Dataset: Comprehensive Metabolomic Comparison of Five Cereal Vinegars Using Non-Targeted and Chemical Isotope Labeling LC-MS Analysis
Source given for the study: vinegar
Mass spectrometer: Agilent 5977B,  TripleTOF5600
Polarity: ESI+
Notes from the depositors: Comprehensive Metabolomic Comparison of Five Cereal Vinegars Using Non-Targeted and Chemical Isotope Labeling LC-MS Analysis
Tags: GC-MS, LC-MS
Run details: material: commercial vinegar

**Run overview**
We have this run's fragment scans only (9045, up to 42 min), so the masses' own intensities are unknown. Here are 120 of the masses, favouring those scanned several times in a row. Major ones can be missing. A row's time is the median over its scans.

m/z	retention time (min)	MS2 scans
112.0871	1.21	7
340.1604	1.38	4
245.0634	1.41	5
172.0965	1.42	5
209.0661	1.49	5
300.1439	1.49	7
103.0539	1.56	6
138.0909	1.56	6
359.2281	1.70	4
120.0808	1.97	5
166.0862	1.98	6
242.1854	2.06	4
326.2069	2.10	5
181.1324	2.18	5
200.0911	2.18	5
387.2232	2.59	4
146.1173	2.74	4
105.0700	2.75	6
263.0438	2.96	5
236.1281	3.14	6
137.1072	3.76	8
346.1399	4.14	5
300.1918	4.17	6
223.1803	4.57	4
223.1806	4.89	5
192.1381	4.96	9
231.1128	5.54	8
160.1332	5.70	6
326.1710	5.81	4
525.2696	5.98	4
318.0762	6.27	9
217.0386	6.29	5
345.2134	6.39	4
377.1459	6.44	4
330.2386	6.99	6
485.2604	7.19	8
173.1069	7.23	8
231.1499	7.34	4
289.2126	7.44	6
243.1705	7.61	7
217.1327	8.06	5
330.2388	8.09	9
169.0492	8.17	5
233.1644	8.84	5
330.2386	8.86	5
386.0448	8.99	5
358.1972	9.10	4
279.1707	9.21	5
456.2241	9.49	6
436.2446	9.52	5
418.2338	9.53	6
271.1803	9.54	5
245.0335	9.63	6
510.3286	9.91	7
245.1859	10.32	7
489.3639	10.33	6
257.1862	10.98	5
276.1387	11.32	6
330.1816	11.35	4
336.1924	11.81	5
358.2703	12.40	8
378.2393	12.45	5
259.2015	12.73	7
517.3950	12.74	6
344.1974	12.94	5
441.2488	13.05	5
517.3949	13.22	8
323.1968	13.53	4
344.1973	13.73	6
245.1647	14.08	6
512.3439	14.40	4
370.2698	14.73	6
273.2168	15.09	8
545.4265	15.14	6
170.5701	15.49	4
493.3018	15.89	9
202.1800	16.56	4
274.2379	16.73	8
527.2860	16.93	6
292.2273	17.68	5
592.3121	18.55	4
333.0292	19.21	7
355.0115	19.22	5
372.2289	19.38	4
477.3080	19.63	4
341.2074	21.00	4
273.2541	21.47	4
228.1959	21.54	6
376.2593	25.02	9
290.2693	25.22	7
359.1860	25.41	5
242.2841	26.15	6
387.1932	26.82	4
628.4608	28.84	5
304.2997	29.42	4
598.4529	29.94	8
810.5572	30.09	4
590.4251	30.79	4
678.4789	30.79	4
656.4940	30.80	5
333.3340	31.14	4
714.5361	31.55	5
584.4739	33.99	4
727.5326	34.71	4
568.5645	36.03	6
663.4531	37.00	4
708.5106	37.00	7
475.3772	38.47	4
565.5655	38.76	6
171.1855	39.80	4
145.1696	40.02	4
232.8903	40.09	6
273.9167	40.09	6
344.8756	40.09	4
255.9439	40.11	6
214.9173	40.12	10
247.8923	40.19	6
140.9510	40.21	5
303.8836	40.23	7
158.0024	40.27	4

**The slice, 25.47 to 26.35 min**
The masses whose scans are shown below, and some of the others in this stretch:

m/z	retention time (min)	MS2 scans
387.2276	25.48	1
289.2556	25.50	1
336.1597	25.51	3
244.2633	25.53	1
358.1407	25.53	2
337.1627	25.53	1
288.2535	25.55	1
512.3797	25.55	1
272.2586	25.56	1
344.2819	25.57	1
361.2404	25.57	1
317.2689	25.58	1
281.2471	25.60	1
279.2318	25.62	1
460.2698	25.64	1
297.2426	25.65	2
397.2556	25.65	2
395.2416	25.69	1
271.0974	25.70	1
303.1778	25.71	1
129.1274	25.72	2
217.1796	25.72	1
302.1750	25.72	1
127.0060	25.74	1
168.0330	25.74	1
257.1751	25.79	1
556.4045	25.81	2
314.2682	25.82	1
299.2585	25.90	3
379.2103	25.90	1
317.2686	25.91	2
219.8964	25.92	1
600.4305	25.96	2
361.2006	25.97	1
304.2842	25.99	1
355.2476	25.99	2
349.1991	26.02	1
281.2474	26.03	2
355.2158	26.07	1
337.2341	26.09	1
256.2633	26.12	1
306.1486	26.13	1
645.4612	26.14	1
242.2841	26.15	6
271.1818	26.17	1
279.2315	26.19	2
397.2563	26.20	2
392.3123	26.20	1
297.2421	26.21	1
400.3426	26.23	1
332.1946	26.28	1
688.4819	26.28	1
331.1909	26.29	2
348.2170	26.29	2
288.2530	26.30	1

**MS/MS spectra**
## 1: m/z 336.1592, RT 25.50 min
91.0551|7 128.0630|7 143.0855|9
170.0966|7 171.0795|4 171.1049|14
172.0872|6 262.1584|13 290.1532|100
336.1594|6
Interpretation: Likely formula C21H21NO3 ([M+H]+, ion C21H22NO3+). (p = 0.79).
Assigned peaks: 336.1594: C21H22NO3+ precursor | 290.1532: C20H20NO+ (loss of CH2O2) | 262.1584: C19H20N+ (loss of C2H2O3) | 171.1049: C12H13N+• | 171.0795: C12H11O+ | 170.0966: C12H12N+ | 143.0855: C11H11+ | 91.0551: C7H7+

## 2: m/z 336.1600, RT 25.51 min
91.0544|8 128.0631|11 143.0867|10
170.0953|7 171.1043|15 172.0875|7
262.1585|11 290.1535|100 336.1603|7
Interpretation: Likely formula C21H21NO3 ([M+H]+, ion C21H22NO3+). (p = 0.79).
Assigned peaks: 336.1603: C21H22NO3+ precursor | 290.1535: C20H20NO+ (loss of CH2O2) | 262.1585: C19H20N+ (loss of C2H2O3) | 171.1043: C12H13N+• | 143.0867: C11H11+ | 128.0631: C10H8+• | 91.0544: C7H7+

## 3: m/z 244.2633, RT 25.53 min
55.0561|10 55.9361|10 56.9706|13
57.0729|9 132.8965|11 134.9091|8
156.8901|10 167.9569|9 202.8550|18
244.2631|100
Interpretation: Best ion formula, uncertain: C15H34NO+.

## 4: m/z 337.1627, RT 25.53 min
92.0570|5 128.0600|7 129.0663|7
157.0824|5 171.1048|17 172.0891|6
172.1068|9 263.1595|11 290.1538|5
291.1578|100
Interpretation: The ion is C21H22NO3+. What was isolated is the M+1 isotope of that ion.

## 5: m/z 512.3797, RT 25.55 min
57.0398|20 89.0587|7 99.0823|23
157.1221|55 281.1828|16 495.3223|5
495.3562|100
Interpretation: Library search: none. Tentative formulas, best first: C25H54NO9+, score 0.63. If right, neutral C25H50O9, [M+NH4]+. Under C25H54NO9+: assigned product ions: 495.3562 C25H51O9+, 157.1221 C9H17O2+, 89.0587 C4H9O2+. Losses from the precursor: NH3 to 495.3562.

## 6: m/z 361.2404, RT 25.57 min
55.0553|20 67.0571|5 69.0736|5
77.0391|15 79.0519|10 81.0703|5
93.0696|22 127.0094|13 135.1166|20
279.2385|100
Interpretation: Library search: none. No formula scored well. By mass alone: 135.1166 C10H15+, 93.0696 C7H9+, 81.0703 C6H9+, 77.0391 C6H5+, 55.0553 C4H7+.

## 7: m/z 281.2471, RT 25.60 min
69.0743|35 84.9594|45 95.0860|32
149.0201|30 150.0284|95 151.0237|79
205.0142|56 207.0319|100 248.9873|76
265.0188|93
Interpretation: Best ion formula, uncertain: C18H33O2+. Much of the strong signal is not assigned to this ion.

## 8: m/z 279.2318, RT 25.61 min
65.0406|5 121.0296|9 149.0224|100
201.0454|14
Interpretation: Best ion formula, uncertain: C18H31O2+. This spectrum alone may not be enough to confirm it. Much of the strong signal is not assigned to this ion.

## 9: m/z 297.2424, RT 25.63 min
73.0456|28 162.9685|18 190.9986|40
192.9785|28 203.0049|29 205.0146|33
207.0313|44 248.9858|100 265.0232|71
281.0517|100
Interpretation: Reads as siloxane background ion. (p = 0.95)

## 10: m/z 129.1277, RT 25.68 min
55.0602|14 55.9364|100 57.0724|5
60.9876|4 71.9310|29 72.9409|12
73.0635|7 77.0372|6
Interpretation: Likely formula C8H16O ([M+H]+, ion C8H17O+). Much of the strong signal is not assigned to this ion.

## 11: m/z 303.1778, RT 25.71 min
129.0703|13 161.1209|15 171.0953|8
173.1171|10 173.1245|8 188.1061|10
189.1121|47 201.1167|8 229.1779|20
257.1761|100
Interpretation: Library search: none. Tentative formulas, best first: C15H27O6+, score 0.31. Losses from the precursor: C2H2O3 to 229.1779. By mass alone: 129.0703 C10H9+.

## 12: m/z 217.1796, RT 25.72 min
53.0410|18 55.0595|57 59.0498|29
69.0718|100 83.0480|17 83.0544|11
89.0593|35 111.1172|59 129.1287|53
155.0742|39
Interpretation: Likely formula C12H24O3 ([M+H]+, ion C12H25O3+).

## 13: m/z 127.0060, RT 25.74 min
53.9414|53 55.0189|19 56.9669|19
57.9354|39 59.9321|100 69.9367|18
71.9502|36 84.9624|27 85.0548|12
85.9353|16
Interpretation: Reads as inorganic or metal-containing ion. (p = 0.80)

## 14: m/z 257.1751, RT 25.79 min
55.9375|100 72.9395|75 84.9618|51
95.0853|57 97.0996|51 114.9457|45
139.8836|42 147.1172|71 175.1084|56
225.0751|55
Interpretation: Best ion formula, uncertain: C14H25O4+. This spectrum alone may not be enough to confirm it. Much of the strong signal is not assigned to this ion.

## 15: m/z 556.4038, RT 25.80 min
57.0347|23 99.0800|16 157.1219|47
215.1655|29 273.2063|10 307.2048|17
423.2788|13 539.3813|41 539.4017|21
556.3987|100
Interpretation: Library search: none. No formula scored well. Losses from the precursor: NH3 to 539.3813. By mass alone: 57.0347 C3H5O+.

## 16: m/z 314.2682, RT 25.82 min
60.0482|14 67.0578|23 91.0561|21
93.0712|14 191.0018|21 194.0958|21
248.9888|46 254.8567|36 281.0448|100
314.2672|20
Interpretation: Best ion formula, uncertain: C18H36NO3+. Much of the strong signal is not assigned to this ion.

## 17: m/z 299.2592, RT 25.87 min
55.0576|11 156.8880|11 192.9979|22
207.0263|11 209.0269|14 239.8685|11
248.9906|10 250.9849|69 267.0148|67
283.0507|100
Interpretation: Best ion formula, uncertain: C18H35O3+. This ion alone may not settle the call. Much of the strong signal is not assigned to this ion.

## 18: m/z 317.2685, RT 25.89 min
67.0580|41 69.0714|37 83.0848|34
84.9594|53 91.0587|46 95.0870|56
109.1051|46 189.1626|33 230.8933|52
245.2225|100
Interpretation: Best ion formula, uncertain: C18H37O4+. Much of the strong signal is not assigned to this ion.

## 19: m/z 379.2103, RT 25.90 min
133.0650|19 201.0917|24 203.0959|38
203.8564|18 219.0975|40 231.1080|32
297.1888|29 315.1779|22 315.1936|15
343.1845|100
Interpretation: Best ion formula, uncertain: C21H31O6+.

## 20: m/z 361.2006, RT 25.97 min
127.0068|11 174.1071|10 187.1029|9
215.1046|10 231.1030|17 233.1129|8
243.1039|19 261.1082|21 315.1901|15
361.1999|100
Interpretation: The ion is C21H29O5+.

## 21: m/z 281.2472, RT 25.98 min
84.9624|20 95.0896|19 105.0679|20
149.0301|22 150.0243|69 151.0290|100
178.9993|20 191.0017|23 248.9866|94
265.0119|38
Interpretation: The ion is C18H33O2+. A better scan would help confirm this. Much of the strong signal is not assigned to this ion.

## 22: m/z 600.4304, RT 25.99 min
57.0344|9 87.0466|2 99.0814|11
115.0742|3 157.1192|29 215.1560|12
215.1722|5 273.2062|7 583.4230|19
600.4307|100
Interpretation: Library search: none. No formula scored well. By mass alone: 99.0814 C6H11O+, 57.0344 C3H5O+.

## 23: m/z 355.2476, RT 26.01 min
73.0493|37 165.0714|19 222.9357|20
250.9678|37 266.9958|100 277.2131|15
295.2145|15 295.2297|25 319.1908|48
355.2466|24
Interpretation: Best ion formula, uncertain: C20H35O5+. This spectrum alone may not be enough to confirm it. Much of the strong signal is not assigned to this ion.

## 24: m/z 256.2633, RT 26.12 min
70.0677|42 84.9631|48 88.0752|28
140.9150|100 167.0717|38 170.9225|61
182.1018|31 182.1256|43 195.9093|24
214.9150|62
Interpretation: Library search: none. No formula scored well. By mass alone: 88.0752 C4H10NO+.

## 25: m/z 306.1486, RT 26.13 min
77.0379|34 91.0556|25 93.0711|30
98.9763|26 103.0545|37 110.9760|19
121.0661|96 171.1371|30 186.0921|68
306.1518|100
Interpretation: Best ion formula, uncertain: C20H20NO2+. (p = 0.64).
Assigned peaks: 306.1518: C20H20NO2+ precursor | 186.0921: C12H12NO+ | 121.0661: C8H9O+ | 103.0545: C8H7+ | 93.0711: C7H9+ | 91.0556: C7H7+ | 77.0379: C6H5+

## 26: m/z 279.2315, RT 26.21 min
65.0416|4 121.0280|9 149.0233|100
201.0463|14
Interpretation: Best ion formula, uncertain: C18H31O2+. This spectrum alone may not be enough to confirm it. Much of the strong signal is not assigned to this ion.

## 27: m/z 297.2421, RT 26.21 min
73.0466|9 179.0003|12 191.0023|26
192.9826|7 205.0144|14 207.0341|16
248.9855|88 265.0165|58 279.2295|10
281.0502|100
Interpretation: Reads as siloxane background ion. (p = 0.95)

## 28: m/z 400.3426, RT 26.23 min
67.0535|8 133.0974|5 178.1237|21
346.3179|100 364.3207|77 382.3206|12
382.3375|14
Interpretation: The ion is C23H46NO4+. Much of the strong signal is not assigned to this ion.

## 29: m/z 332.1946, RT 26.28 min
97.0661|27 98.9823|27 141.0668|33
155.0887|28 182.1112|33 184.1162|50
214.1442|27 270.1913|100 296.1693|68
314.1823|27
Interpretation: Best ion formula, uncertain: C20H27O4+. What was isolated is the M+1 isotope of that ion.

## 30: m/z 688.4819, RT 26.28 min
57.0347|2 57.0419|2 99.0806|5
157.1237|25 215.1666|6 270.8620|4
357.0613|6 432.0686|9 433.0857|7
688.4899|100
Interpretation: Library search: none. No formula scored well. By mass alone: 157.1237 C9H17O2+, 57.0347 C3H5O+.

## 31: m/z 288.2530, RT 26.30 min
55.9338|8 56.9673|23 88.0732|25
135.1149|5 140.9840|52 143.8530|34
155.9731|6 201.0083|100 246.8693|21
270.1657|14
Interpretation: Best ion formula, uncertain: C16H34NO3+. Much of the strong signal is not assigned to this ion.

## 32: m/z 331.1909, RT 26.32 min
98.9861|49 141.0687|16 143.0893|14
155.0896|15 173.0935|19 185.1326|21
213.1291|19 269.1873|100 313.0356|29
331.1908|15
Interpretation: Best ion formula, uncertain: C20H27O4+.

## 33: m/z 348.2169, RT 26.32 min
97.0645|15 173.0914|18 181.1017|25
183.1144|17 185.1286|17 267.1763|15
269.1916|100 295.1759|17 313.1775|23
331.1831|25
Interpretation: The ion is C20H30NO4+. (p = 0.95).
Assigned peaks: 269.1916: C19H25O+ (loss of CH5NO3) | 267.1763: C19H23O+ | 181.1017: C14H13+ | 97.0645: C6H9O+

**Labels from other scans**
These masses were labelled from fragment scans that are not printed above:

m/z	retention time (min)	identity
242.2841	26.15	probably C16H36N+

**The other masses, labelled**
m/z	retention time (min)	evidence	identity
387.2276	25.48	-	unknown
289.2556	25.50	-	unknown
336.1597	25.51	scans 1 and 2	probably C21H21NO3 [M+H]+
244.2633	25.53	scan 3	tentatively C15H34NO+
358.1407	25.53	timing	probably [M+Na]+ of the molecule that gives 336.1597 (C21H21NO3)
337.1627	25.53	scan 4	perhaps an isotope peak of C21H22NO3+
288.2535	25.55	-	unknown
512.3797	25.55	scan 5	unknown
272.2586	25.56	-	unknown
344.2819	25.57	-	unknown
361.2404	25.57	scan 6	unknown
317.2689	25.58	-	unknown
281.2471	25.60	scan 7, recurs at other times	tentatively C18H33O2+ (the spectrum may be mixed) (perhaps background, or a peak's tail)
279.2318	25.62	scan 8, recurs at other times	tentatively C18H31O2+ (the spectrum may be mixed) (perhaps background, or a peak's tail)
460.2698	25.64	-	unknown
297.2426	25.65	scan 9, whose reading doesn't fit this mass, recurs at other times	unknown (perhaps background, or a peak's tail)
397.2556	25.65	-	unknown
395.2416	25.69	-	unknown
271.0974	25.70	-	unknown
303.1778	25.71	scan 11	unknown
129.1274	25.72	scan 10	probably C8H16O [M+H]+ (the spectrum may be mixed)
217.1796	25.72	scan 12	probably C12H24O3 [M+H]+
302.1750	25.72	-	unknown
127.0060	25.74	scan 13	probably an inorganic or metal-containing ion
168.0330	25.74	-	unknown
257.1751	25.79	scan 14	tentatively C14H25O4+ (the spectrum may be mixed)
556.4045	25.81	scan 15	unknown
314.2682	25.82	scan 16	tentatively C18H36NO3+ (the spectrum may be mixed)
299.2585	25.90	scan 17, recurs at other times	tentatively C18H35O3+ (the spectrum may be mixed) (perhaps background, or a peak's tail)
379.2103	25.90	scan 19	tentatively C21H31O6+
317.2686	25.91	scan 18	tentatively C18H37O4+ (the spectrum may be mixed)
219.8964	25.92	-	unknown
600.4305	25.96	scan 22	unknown
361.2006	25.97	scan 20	probably C21H29O5+
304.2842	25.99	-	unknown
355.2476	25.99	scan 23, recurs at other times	tentatively C20H35O5+ (the spectrum may be mixed) (perhaps background, or a peak's tail)
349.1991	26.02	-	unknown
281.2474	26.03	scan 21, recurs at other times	probably C18H33O2+ (the spectrum may be mixed) (perhaps background, or a peak's tail)
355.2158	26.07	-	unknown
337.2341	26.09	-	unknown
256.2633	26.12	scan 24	unknown
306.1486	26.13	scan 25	tentatively C20H20NO2+
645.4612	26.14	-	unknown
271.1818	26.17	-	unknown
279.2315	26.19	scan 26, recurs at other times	tentatively C18H31O2+ (the spectrum may be mixed) (perhaps background, or a peak's tail)
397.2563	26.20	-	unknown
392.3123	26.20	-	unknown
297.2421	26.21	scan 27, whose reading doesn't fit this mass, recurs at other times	unknown (perhaps background, or a peak's tail)
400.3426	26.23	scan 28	probably C23H46NO4+ (the spectrum may be mixed)
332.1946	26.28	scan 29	perhaps an isotope peak of C20H27O4+
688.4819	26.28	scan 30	unknown
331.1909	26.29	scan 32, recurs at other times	tentatively C20H27O4+ (perhaps background, or a peak's tail)
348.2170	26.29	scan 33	C20H30NO4+
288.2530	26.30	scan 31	tentatively C16H34NO3+ (the spectrum may be mixed)

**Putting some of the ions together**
- At 25.51 min, 2 masses probably come from one molecule, C21H21NO3: 336.1597 [M+H]+ and 358.1407 [M+Na]+.